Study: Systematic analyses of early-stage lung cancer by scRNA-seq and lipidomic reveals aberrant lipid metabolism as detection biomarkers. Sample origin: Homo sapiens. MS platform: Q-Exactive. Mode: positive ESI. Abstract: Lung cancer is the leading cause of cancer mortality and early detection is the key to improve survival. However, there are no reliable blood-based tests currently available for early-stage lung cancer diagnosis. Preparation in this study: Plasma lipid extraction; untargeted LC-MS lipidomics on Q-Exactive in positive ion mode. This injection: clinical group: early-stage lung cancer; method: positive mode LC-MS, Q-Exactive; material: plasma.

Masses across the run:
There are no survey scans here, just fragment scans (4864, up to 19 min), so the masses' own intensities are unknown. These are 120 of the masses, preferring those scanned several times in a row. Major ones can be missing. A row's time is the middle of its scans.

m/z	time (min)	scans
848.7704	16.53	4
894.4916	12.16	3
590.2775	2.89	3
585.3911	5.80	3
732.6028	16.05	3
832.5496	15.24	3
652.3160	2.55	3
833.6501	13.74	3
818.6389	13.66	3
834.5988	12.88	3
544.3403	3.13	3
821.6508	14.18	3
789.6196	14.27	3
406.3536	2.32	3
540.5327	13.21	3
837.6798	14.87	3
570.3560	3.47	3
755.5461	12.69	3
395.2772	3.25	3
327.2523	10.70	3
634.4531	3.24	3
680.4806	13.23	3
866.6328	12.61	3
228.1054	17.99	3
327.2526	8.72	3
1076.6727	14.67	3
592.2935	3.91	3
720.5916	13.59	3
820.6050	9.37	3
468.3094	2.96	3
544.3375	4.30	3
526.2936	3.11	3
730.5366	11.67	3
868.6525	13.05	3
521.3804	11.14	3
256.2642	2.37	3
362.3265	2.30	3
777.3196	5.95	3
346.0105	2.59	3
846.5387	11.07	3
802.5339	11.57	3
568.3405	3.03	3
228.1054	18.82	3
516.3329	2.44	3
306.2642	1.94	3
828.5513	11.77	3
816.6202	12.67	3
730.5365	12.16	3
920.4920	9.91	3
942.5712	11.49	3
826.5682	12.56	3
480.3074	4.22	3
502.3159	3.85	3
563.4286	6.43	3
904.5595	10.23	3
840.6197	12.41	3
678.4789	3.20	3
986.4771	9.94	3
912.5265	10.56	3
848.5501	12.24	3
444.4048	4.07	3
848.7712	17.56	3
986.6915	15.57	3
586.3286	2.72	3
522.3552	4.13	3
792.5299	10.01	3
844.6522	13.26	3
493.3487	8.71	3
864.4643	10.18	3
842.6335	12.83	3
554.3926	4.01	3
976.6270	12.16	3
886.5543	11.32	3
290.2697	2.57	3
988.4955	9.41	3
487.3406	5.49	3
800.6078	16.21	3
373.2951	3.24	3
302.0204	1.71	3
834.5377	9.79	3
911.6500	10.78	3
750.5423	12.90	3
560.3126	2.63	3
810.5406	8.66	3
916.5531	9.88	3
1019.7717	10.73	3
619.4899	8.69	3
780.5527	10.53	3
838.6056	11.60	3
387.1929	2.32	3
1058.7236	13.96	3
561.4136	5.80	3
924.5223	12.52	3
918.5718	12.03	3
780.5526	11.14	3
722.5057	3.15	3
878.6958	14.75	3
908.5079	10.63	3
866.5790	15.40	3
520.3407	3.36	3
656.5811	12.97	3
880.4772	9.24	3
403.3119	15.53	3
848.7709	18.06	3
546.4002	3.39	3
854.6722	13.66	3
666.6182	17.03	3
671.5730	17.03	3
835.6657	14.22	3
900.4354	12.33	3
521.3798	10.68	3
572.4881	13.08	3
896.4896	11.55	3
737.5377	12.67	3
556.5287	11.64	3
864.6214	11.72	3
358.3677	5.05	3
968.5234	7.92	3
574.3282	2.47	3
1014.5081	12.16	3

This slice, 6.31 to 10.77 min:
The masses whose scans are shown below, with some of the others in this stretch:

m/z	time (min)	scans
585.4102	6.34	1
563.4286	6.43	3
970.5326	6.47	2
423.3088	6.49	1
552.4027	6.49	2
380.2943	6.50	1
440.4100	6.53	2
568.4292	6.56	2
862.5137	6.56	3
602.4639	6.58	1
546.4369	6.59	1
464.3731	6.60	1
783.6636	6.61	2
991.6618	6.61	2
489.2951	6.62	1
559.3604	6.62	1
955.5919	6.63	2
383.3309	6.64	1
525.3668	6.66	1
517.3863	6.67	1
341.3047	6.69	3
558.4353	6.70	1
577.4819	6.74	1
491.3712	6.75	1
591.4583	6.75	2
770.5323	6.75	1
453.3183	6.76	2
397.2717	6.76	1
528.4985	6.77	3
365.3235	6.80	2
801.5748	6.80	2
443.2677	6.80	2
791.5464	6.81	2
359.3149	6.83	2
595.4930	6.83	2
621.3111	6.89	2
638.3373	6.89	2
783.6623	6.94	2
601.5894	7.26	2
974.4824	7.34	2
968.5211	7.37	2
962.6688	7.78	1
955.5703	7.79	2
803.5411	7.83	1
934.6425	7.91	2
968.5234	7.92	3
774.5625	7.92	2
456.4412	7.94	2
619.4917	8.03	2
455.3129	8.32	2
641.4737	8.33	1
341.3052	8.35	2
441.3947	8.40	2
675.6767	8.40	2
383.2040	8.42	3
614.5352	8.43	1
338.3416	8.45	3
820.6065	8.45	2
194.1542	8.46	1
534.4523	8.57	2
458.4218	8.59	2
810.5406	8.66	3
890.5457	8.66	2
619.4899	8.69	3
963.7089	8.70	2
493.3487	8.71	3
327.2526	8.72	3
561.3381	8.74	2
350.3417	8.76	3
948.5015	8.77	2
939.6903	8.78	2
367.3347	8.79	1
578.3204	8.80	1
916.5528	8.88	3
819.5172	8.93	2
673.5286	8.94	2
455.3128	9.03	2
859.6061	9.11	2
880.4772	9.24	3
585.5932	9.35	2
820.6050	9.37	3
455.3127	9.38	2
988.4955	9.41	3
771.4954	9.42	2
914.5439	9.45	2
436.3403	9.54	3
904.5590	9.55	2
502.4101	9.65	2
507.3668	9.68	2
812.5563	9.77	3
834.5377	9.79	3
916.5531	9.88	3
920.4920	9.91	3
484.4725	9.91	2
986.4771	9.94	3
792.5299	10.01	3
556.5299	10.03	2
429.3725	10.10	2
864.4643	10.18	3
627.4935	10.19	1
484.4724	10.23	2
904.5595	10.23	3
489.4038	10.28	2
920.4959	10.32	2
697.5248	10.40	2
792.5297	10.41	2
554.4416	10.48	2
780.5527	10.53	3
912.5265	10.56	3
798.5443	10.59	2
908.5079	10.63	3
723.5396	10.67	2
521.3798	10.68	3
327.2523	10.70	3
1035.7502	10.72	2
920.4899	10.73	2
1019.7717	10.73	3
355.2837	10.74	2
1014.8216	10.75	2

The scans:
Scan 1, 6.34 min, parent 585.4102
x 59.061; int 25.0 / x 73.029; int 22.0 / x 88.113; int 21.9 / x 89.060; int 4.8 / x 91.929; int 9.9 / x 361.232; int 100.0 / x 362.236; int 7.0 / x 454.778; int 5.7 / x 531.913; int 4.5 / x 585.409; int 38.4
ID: Small ions: 88.113 C5H14N+, 73.029 C3H5O2+, 59.061 C2H7N2+. Candidate ion formulas, none certain: C31H57N2O8+ 0.34.

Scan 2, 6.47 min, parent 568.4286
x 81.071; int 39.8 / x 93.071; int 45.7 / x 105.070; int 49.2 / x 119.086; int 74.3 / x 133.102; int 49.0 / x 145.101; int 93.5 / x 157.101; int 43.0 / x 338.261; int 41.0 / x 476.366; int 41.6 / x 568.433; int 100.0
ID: Small ions: 133.102 C10H13+, 119.086 C9H11+, 105.070 C8H9+, 93.071 C7H9+, 81.071 C6H9+.

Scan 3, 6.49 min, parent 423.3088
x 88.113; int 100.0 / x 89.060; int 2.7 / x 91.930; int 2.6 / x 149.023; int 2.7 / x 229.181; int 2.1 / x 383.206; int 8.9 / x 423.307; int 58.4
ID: Best ion formula, uncertain: C23H44NaO5+. This ion alone may not settle the call. Some main peaks are unassigned, so the spectrum may be mixed.

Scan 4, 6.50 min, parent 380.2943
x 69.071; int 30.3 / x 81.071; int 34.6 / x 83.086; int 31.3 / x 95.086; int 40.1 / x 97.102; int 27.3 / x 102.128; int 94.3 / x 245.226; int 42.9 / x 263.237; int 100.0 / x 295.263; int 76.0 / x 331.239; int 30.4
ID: Small ions: 102.128 C6H16N+, 97.102 C7H13+, 95.086 C7H11+, 83.086 C6H11+, 81.071 C6H9+, 69.071 C5H9+. Candidate ion formulas, none certain: C19H43NO4P+ 0.26.

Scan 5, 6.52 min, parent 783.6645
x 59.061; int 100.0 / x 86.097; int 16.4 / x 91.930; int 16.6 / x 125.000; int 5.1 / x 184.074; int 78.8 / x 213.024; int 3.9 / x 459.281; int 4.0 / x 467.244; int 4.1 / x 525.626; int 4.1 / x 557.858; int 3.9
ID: Small ions: 86.097 C5H12N+, 59.061 C2H7N2+.

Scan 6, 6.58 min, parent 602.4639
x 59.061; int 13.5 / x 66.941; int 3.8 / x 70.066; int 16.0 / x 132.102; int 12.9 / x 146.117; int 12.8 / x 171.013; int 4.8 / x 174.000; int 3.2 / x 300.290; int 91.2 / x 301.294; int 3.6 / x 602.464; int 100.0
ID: Small ions: 70.066 C4H8N+, 59.061 C2H7N2+.

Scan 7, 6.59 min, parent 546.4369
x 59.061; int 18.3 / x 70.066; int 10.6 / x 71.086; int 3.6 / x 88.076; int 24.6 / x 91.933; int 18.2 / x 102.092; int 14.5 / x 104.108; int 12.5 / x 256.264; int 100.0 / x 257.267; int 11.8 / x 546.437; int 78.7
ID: The ion is C30H60NO7+. Class: Fatty Acyls. A better scan would help confirm this.
Peak assignments:
- 256.264 C16H34NO+
- 546.437 C30H60NO7+ (precursor)

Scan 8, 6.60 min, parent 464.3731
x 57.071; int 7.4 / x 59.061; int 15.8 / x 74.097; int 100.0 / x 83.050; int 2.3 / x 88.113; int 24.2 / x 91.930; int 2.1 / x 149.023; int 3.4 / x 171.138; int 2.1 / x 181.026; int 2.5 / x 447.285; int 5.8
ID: Best ion formula, uncertain: C28H50NO4+. A better scan would help confirm this.
Peak assignments:
- 57.071 C4H9+
- 74.097 C4H12N+
- 88.113 C5H14N+

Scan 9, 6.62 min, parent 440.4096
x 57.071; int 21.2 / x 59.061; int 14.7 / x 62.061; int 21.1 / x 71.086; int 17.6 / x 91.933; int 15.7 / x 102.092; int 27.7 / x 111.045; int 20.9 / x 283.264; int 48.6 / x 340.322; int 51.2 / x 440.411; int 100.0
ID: Best ion formula, uncertain: C27H54NO3+.
Peak assignments:
- 57.071 C4H9+
- 62.061 C2H8NO+
- 71.086 C5H11+
- 102.092 C5H12NO+
- 111.045 C6H7O2+
- 283.264 C18H35O2+
- 340.322 C21H42NO2+
- 440.411 C27H54NO3+ (precursor)

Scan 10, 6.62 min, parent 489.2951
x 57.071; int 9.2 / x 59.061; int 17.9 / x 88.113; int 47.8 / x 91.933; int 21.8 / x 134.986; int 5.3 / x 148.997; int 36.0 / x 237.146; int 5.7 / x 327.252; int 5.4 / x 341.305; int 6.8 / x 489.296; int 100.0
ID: C23H47NaO7P+; most likely C23H47O7P as [M+Na]+. No structure assigned.

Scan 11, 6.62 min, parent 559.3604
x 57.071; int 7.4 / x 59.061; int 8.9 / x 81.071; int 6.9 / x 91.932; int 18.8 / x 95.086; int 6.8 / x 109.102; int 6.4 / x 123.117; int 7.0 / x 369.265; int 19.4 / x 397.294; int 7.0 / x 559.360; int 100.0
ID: Small ions: 123.117 C9H15+, 109.102 C8H13+, 95.086 C7H11+, 81.071 C6H9+, 59.061 C2H7N2+, 57.071 C4H9+.

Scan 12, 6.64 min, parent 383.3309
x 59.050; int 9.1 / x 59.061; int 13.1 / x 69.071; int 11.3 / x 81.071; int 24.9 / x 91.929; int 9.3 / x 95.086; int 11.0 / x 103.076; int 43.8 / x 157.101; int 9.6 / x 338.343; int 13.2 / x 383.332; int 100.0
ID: The ion is C27H43O+. A better scan would help confirm this.
Peak assignments:
- 59.050 C3H7O+
- 69.071 C5H9+
- 81.071 C6H9+
- 95.086 C7H11+
- 157.101 C12H13+
- 383.332 C27H43O+ (precursor)
Candidates for C27H42O [M+H]+, with the chance of each:
- CC(C)CCCC(C)C1CCC2C3=CC=C4CC(O)C=CC4(C)C3CCC21C: 14%
- not listed: 86%

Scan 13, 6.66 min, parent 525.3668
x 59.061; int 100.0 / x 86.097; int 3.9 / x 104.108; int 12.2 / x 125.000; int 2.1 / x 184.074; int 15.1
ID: Small ions: 104.108 C5H14NO+, 59.061 C2H7N2+. Candidate ion formulas, none certain: C32H49N2O4+ 0.11.

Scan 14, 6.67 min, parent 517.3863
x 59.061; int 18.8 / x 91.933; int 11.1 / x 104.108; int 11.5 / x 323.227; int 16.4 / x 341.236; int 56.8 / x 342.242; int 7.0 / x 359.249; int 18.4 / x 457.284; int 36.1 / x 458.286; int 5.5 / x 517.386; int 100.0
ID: Small ions: 104.108 C5H14NO+, 59.061 C2H7N2+.

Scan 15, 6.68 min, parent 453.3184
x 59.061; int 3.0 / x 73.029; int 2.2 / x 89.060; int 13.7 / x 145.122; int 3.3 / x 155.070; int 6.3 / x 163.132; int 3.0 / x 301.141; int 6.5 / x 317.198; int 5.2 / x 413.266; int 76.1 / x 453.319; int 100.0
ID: Best ion formula, uncertain: C24H46NaO6+. A better scan would help confirm this.

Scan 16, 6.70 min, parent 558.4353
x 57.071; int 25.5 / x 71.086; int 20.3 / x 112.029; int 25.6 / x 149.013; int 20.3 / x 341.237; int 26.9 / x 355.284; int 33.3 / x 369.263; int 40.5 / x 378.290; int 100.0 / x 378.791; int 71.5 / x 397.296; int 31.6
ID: The ion is C31H60NO7+. Class: Glycerolipids. A better scan would help confirm this.
Peak assignments:
- 57.071 C4H9+
- 71.086 C5H11+
- 355.284 C21H39O4+
- 369.263 C21H37O5+
- 378.290 C19H40NO6+
- 397.296 C23H41O5+

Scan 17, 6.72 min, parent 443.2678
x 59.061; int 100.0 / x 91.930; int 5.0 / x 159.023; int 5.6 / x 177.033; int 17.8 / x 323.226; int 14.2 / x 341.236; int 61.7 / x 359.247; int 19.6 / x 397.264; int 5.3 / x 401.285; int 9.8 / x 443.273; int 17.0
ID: Small ions: 59.061 C2H7N2+. Candidate ion formulas, none certain: C21H39N4O4S+ 0.18; C24H35N4O4+ 0.08.

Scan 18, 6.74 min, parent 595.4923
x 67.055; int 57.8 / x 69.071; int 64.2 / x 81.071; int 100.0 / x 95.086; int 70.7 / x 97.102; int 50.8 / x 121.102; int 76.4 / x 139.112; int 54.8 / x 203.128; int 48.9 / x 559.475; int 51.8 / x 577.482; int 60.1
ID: Best ion formula, uncertain: C36H67O6+. A better scan would help confirm this.
Peak assignments:
- 67.055 C5H7+
- 69.071 C5H9+
- 81.071 C6H9+
- 95.086 C7H11+
- 97.102 C7H13+
- 121.102 C9H13+
- 139.112 C9H15O+
- 203.128 C10H19O4+
- 559.475 C36H63O4+ loss of 2 H2O
- 577.482 C36H65O5+ loss of H2O

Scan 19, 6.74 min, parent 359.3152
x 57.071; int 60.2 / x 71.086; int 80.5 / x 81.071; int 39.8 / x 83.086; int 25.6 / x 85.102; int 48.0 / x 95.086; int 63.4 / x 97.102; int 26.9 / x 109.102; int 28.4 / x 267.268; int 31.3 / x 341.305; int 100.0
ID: MG 18:0, C21H42O4, [M+H]+ (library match). Branching and the place of the chain on the backbone are not determined.
Peak assignments:
- 57.071 C4H9+
- 71.086 C5H11+
- 81.071 C6H9+
- 83.086 C6H11+
- 85.102 C6H13+
- 95.086 C7H11+
- 97.102 C7H13+
- 109.102 C8H13+
- 267.268 C18H35O+ loss of C3H8O3
- 341.305 C21H41O3+ loss of H2O

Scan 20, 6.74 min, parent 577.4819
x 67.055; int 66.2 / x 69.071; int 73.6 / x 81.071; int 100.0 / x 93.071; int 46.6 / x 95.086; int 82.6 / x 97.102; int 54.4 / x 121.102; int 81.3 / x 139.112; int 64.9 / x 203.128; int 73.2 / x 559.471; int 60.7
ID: A weak lead: FA 36:3;O4, C36H66O6, [M+H-H2O]+.
Peak assignments:
- 67.055 C5H7+
- 69.071 C5H9+
- 81.071 C6H9+
- 93.071 C7H9+
- 95.086 C7H11+
- 97.102 C7H13+
- 121.102 C9H13+
- 139.112 C9H15O+
- 203.128 C10H19O4+
- 559.471 C36H63O4+ loss of H2O

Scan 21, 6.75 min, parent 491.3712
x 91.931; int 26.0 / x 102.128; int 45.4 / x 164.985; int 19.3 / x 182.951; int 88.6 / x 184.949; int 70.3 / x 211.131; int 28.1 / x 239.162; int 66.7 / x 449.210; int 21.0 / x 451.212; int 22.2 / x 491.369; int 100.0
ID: Small ions: 102.128 C6H16N+.

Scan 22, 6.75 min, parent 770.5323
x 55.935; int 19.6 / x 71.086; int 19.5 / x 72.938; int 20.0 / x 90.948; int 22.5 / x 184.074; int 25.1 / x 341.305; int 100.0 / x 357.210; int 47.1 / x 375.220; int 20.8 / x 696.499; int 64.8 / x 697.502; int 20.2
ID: Small ions: 71.086 C5H11+.

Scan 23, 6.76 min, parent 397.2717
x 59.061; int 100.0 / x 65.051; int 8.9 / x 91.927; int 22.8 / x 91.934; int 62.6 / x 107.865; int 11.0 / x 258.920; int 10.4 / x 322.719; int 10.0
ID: Comes out with scan 19, and the two masses fit one molecule, C21H42O4, as [M+H]+ there and [M+K]+ here. So this ion is probably C21H42KO4+.

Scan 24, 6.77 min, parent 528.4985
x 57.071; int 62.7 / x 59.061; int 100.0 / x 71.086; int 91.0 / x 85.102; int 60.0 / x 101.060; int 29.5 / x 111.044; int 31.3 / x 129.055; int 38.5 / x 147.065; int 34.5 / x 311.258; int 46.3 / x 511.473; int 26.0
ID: C32H66NO4+; most likely C32H62O4 as [M+NH4]+. No structure assigned. Class: Fatty Acyls.
Peak assignments:
- 57.071 C4H9+
- 71.086 C5H11+
- 85.102 C6H13+
- 101.060 C5H9O2+
- 111.044 C6H7O2+
- 129.055 C6H9O3+
- 147.065 C6H11O4+
- 511.473 C32H63O4+ loss of NH3
Candidates for C32H62O4 [M+NH4]+, with the chance of each:
- bis(11-methyldodecyl) hexanedioate, CC(C)CCCCCCCCCCOC(=O)CCCCC(=O)OCCCCCCCCCCC(C)C: 16%
- ditridecyl hexanedioate, CCCCCCCCCCCCCOC(=O)CCCCC(=O)OCCCCCCCCCCCCC: 12%
- not listed: 72%

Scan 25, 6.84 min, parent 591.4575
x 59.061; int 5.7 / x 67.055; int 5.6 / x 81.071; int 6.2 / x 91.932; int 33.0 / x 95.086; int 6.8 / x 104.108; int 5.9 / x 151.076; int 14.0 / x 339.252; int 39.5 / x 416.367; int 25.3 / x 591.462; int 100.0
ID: Small ions: 104.108 C5H14NO+, 95.086 C7H11+, 81.071 C6H9+, 67.055 C5H7+, 59.061 C2H7N2+.

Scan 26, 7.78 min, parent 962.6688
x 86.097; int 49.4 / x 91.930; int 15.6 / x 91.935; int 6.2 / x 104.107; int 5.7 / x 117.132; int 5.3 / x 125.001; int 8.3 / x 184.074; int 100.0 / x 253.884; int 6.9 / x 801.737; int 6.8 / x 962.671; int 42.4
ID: Small ions: 104.107 C5H14NO+, 86.097 C5H12N+.

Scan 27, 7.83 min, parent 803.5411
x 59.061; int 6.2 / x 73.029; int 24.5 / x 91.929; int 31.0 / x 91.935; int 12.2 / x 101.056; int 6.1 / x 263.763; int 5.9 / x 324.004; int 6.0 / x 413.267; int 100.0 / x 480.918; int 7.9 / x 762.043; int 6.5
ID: Best ion formula, uncertain: C48H76NaO8+.
Peak assignments:
- 73.029 C3H5O2+
- 413.267 C24H38NaO4+

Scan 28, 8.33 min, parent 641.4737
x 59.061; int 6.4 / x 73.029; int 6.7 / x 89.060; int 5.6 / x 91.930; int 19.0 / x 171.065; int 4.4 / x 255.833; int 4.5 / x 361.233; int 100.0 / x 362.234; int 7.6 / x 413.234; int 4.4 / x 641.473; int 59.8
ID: Small ions: 89.060 C4H9O2+, 73.029 C3H5O2+, 59.061 C2H7N2+. Candidate ion formulas, none certain: C35H65N2O8+ 0.14.

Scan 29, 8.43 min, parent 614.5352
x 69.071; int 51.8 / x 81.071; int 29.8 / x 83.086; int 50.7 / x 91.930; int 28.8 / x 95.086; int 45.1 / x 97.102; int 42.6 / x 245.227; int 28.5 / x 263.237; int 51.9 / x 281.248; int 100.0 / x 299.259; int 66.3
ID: Best ion formula, uncertain: C36H72NO6+.
Peak assignments:
- 69.071 C5H9+
- 81.071 C6H9+
- 83.086 C6H11+
- 95.086 C7H11+
- 97.102 C7H13+
- 245.227 C18H29+
- 263.237 C18H31O+
- 281.248 C18H33O2+
- 299.259 C18H35O3+

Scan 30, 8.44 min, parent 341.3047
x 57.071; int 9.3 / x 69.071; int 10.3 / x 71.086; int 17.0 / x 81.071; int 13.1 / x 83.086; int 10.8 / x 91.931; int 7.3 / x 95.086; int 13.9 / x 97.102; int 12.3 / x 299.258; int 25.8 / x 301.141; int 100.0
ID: Best ion formula, uncertain: C21H41O3+.
Peak assignments:
- 57.071 C4H9+
- 69.071 C5H9+
- 71.086 C5H11+
- 81.071 C6H9+
- 83.086 C6H11+
- 95.086 C7H11+
- 97.102 C7H13+
- 299.258 C18H35O3+ loss of C3H6

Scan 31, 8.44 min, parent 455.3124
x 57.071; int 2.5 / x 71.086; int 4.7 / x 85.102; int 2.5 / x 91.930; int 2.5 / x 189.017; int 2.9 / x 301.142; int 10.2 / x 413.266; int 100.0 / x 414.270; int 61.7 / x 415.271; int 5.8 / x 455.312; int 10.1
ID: Best ion formula, uncertain: C27H44NaO4+.
Peak assignments:
- 71.086 C5H11+
- 301.142 C16H22NaO4+
- 413.266 C24H38NaO4+ loss of C3H6
- 455.312 C27H44NaO4+ (precursor)
Candidates for C27H44O4 [M+Na]+, with the chance of each:
- 1-O-hexadecyl 2-O-propan-2-yl benzene-1,2-dicarboxylate, CCCCCCCCCCCCCCCCOC(=O)c1ccccc1C(=O)OC(C)C: 29%
- not listed: 71%

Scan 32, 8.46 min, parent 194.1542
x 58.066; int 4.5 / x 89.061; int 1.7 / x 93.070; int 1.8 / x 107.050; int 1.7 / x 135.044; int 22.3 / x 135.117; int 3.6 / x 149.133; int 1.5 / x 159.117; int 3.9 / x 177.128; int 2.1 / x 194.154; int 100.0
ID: C12H20NO+; most likely C12H19NO as [M+H]+. No structure assigned.

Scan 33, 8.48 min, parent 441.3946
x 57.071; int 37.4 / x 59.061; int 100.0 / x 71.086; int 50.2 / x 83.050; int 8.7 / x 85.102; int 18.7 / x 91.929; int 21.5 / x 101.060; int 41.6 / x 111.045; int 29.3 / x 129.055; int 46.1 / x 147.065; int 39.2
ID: C27H53O4+; most likely C27H52O4 as [M+H]+. No structure assigned. Class: Fatty Acyls.
Peak assignments:
- 57.071 C4H9+
- 71.086 C5H11+
- 83.050 C5H7O+
- 85.102 C6H13+
- 101.060 C5H9O2+
- 111.045 C6H7O2+
- 129.055 C6H9O3+
- 147.065 C6H11O4+
Candidates for C27H52O4 [M+H]+, with the chance of each:
- CCCCCCCCCCCCCOC(=O)CCCCC(=O)OCCCCCCCC (in silico): 14%
- not listed: 86%

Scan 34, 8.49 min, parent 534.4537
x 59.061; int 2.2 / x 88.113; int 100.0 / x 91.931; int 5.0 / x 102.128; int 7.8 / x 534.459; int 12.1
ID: Small ions: 102.128 C6H16N+, 88.113 C5H14N+. Candidate ion formulas, none certain: C33H60NO4+ 0.23.

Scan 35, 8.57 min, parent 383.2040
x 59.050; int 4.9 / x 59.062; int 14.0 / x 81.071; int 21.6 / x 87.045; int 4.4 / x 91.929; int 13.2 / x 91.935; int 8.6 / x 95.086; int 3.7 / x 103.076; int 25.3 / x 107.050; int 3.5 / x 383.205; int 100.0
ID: Tentatively Tributyl citrate, CCCCOC(=O)CC(O)(CC(=O)OCCCC)C(=O)OCCCC (C18H32O7, [M+Na]+). A better scan would help confirm this.
Peak assignments:
- 59.050 C3H7O+
- 81.071 C6H9+
- 87.045 C4H7O2+
- 95.086 C7H11+
- 103.076 C5H11O2+
- 107.050 C7H7O+
- 383.205 C18H32NaO7+ (precursor)
Candidates for C18H32O7 [M+Na]+, with the chance of each:
- Tributyl citrate, CCCCOC(=O)CC(O)(CC(=O)OCCCC)C(=O)OCCCC: 69%
- not listed: 31%

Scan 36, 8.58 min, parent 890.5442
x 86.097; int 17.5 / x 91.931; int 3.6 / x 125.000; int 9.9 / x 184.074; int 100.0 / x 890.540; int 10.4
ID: Best ion formula, uncertain: C47H82NNaO11P+. This ion alone may not settle the call.
Peak assignments:
- 86.097 C5H12N+

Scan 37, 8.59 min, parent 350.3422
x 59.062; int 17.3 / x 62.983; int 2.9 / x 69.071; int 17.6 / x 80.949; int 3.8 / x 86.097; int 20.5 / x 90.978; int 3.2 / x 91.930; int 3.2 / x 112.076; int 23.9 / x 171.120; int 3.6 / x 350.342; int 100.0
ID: C23H44NO+; most likely C23H43NO as [M+H]+. No structure assigned. Class: Piperidines.
Peak assignments:
- 69.071 C5H9+
- 86.097 C5H12N+
- 112.076 C6H10NO+
- 350.342 C23H44NO+ (precursor)

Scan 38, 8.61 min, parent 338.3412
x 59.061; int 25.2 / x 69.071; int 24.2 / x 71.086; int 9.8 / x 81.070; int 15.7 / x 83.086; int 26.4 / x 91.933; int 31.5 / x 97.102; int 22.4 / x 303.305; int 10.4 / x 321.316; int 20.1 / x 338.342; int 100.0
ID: C22H44NO+; most likely C22H43NO as [M+H]+. No structure assigned.
Peak assignments:
- 69.071 C5H9+
- 71.086 C5H11+
- 81.070 C6H9+
- 83.086 C6H11+
- 97.102 C7H13+
- 303.305 C22H39+ loss of H2O + NH3
- 321.316 C22H41O+ loss of NH3
- 338.342 C22H44NO+ (precursor)

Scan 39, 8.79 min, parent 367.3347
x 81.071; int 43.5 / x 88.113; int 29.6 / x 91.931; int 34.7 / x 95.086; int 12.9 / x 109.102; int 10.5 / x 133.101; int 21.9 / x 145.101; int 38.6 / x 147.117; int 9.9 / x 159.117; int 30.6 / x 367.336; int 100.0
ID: Best ion formula, uncertain: C27H43+.
Peak assignments:
- 81.071 C6H9+
- 95.086 C7H11+
- 109.102 C8H13+
- 133.101 C10H13+
- 145.101 C11H13+
- 147.117 C11H15+
- 159.117 C12H15+
- 367.336 C27H43+ (precursor)

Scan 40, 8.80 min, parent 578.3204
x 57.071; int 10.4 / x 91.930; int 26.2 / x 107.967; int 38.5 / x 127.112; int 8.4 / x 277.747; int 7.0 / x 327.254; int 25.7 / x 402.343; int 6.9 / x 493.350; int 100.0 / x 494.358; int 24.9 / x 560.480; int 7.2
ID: Small ions: 57.071 C4H9+.

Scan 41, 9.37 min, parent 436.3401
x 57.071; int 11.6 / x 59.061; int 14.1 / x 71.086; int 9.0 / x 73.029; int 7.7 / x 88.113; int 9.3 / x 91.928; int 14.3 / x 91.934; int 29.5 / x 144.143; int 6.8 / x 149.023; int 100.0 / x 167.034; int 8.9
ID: C26H46NO4+; most likely C26H42O4 as [M+NH4]+. No structure assigned. Class: Benzene and substituted derivatives. A better scan would help confirm this.
Peak assignments:
- 57.071 C4H9+
- 71.086 C5H11+
- 73.029 C3H5O2+
- 149.023 C8H5O3+
- 167.034 C8H7O4+
Candidates for C26H42O4 [M+NH4]+, with the chance of each:
- Dinonyl phthalate, CCCCCCCCCOC(=O)c1ccccc1C(=O)OCCCCCCCCC: 10%
- Octyl decyl phthalate, CCCCCCCCCCOC(=O)c1ccccc1C(=O)OCCCCCCCC: 5%
- 1-O-heptyl 2-O-undecyl benzene-1,2-dicarboxylate, CCCCCCCCCCCOC(=O)c1ccccc1C(=O)OCCCCCCC: 3%
- bis(2-ethylheptyl) benzene-1,2-dicarboxylate, CCCCCC(CC)COC(=O)c1ccccc1C(=O)OCC(CC)CCCCC: 3%
- not listed: 79%

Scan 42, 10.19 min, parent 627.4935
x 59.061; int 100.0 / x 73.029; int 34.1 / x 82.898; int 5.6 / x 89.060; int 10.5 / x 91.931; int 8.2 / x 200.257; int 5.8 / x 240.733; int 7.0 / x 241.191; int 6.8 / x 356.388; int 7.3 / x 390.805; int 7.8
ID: Small ions: 89.060 C4H9O2+, 73.029 C3H5O2+, 59.061 C2H7N2+. Candidate ion formulas, none certain: C35H67N2O7+ 0.22.

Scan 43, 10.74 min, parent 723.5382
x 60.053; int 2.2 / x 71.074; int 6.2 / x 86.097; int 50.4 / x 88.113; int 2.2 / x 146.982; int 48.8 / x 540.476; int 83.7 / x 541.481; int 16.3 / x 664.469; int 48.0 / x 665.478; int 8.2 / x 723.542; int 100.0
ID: Lipid SM 34:2;O2 (C39H77N2O6P, [M+Na]+); chains and positions are not fixed.
Peak assignments:
- 86.097 C5H12N+
- 664.469 C36H68NNaO6P+ loss of C3H9N
- 723.542 C39H77N2NaO6P+ (precursor)

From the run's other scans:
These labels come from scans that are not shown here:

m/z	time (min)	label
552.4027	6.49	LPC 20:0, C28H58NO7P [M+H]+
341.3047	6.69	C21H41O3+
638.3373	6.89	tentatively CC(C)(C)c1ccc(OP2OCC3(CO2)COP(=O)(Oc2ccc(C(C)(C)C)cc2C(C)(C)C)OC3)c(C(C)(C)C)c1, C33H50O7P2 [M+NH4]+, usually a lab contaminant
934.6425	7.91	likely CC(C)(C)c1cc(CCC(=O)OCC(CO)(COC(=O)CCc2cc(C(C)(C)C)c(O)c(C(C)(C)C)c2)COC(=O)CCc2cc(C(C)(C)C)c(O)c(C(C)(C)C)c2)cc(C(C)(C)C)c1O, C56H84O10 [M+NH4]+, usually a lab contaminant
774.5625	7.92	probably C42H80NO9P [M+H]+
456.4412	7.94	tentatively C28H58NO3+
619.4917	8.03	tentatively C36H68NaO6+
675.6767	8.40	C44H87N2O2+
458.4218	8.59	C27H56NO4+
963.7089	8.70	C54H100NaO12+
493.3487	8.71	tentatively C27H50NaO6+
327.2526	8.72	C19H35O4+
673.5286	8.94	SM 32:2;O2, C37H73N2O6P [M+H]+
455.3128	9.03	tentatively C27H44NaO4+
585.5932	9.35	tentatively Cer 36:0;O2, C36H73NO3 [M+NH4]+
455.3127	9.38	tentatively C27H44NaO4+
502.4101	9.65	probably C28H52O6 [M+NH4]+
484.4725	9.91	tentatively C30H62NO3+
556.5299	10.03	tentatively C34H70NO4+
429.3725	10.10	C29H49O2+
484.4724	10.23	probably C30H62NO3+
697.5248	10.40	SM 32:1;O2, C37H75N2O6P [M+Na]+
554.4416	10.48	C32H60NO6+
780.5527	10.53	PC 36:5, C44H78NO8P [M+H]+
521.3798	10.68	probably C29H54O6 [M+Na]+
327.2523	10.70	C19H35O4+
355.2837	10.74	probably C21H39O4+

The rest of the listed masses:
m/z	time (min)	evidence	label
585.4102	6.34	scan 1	unlabelled
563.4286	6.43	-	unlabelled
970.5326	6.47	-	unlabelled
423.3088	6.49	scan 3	tentatively C23H44NaO5+ (the spectrum may be mixed)
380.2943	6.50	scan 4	unlabelled
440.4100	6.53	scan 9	tentatively C27H54NO3+
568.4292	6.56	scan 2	unlabelled
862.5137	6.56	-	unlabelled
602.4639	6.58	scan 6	unlabelled
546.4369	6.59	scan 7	probably C30H60NO7+
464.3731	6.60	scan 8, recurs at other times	tentatively C28H50NO4+ (perhaps background, or a peak's tail)
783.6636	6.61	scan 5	unlabelled
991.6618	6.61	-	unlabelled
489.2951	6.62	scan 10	probably C23H47O7P [M+Na]+
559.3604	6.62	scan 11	unlabelled
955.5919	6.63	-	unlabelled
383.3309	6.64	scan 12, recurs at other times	probably C27H43O+ (perhaps background, or a peak's tail)
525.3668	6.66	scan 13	unlabelled
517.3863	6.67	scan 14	unlabelled
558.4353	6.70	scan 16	probably C31H60NO7+
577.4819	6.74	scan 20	tentatively FA 36:3;O4, C36H66O6 [M+H-H2O]+
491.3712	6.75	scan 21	unlabelled
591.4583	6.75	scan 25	unlabelled
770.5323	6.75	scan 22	unlabelled
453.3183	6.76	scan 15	tentatively C24H46NaO6+
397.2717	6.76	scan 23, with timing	probably [M+K]+ of the molecule that gives 359.3149 (putatively MG 18:0)
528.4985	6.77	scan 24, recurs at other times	probably C32H62O4 [M+NH4]+ (perhaps background, or a peak's tail)
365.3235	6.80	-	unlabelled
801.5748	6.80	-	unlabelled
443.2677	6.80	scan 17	unlabelled
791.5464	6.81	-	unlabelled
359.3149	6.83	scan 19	putatively MG 18:0, C21H42O4 [M+H]+
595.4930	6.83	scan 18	tentatively C36H67O6+
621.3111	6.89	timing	probably [M+H]+ of the molecule that gives 638.3373 (C33H50O7P2), usually a lab contaminant
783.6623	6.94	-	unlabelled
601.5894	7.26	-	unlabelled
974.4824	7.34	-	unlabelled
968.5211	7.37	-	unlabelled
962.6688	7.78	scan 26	unlabelled
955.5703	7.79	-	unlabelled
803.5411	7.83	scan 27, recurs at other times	tentatively C48H76NaO8+ (perhaps background, or a peak's tail)
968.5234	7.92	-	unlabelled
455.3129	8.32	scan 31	tentatively C27H44NaO4+
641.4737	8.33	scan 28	unlabelled
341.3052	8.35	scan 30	tentatively C21H41O3+
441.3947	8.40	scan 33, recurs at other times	probably C27H52O4 [M+H]+ (perhaps background, or a peak's tail)
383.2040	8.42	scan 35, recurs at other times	tentatively Tributyl citrate, C18H32O7 [M+Na]+, usually a lab contaminant (perhaps background, or a peak's tail)
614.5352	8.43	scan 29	tentatively C36H72NO6+
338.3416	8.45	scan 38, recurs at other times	probably C22H43NO [M+H]+ (perhaps background, or a peak's tail)
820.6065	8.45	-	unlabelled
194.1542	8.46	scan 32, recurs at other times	probably C12H19NO [M+H]+ (perhaps background, or a peak's tail)
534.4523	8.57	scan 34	unlabelled
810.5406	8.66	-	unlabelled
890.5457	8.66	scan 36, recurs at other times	tentatively C47H82NNaO11P+ (perhaps background, or a peak's tail)
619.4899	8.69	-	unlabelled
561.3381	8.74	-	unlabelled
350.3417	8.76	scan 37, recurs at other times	probably C23H43NO [M+H]+ (perhaps background, or a peak's tail)
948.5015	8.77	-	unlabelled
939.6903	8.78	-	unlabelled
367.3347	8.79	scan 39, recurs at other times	tentatively C27H43+ (perhaps background, or a peak's tail)
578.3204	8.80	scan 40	unlabelled
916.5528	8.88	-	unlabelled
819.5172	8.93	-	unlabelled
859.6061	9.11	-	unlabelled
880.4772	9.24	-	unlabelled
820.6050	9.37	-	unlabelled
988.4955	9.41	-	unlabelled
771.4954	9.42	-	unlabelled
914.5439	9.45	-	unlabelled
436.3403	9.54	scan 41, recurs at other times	probably C26H42O4 [M+NH4]+ (perhaps background, or a peak's tail)
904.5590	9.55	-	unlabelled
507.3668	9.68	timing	probably [M+Na]+ of the molecule that gives 502.4101 (C28H52O6)
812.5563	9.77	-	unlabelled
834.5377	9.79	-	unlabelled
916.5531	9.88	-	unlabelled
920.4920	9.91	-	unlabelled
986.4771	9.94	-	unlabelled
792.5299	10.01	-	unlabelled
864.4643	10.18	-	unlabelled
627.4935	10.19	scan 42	unlabelled
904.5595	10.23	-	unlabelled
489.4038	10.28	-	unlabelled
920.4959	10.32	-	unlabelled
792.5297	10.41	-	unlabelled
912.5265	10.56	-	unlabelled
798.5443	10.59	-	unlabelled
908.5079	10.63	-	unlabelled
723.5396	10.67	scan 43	SM 34:2;O2, C39H77N2O6P [M+Na]+
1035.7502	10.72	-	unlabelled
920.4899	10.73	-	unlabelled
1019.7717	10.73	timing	probably [2M+Na]+ of the molecule that gives 521.3798 (C29H54O6)
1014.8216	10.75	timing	probably [2M+NH4]+ of the molecule that gives 521.3798 (C29H54O6)

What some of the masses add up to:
- At 6.83 min, 2 masses probably come from one molecule, putatively MG 18:0 (C21H42O4): 359.3149 [M+H]+ and 397.2717 [M+K]+.
- At 6.89 min, 2 masses probably come from one molecule, tentatively CC(C)(C)c1ccc(OP2OCC3(CO2)COP(=O)(Oc2ccc(C(C)(C)C)cc2C(C)(C)C)OC3)c(C(C)(C)C)c1 (C33H50O7P2), usually a lab contaminant: 638.3373 [M+NH4]+ and 621.3111 [M+H]+.
- At 9.65 min, 2 masses probably come from one molecule, C28H52O6: 502.4101 [M+NH4]+ and 507.3668 [M+Na]+.
- At 10.68 min, 3 masses probably come from one molecule, C29H54O6: 521.3798 [M+Na]+, 1019.7717 [2M+Na]+ and 1014.8216 [2M+NH4]+.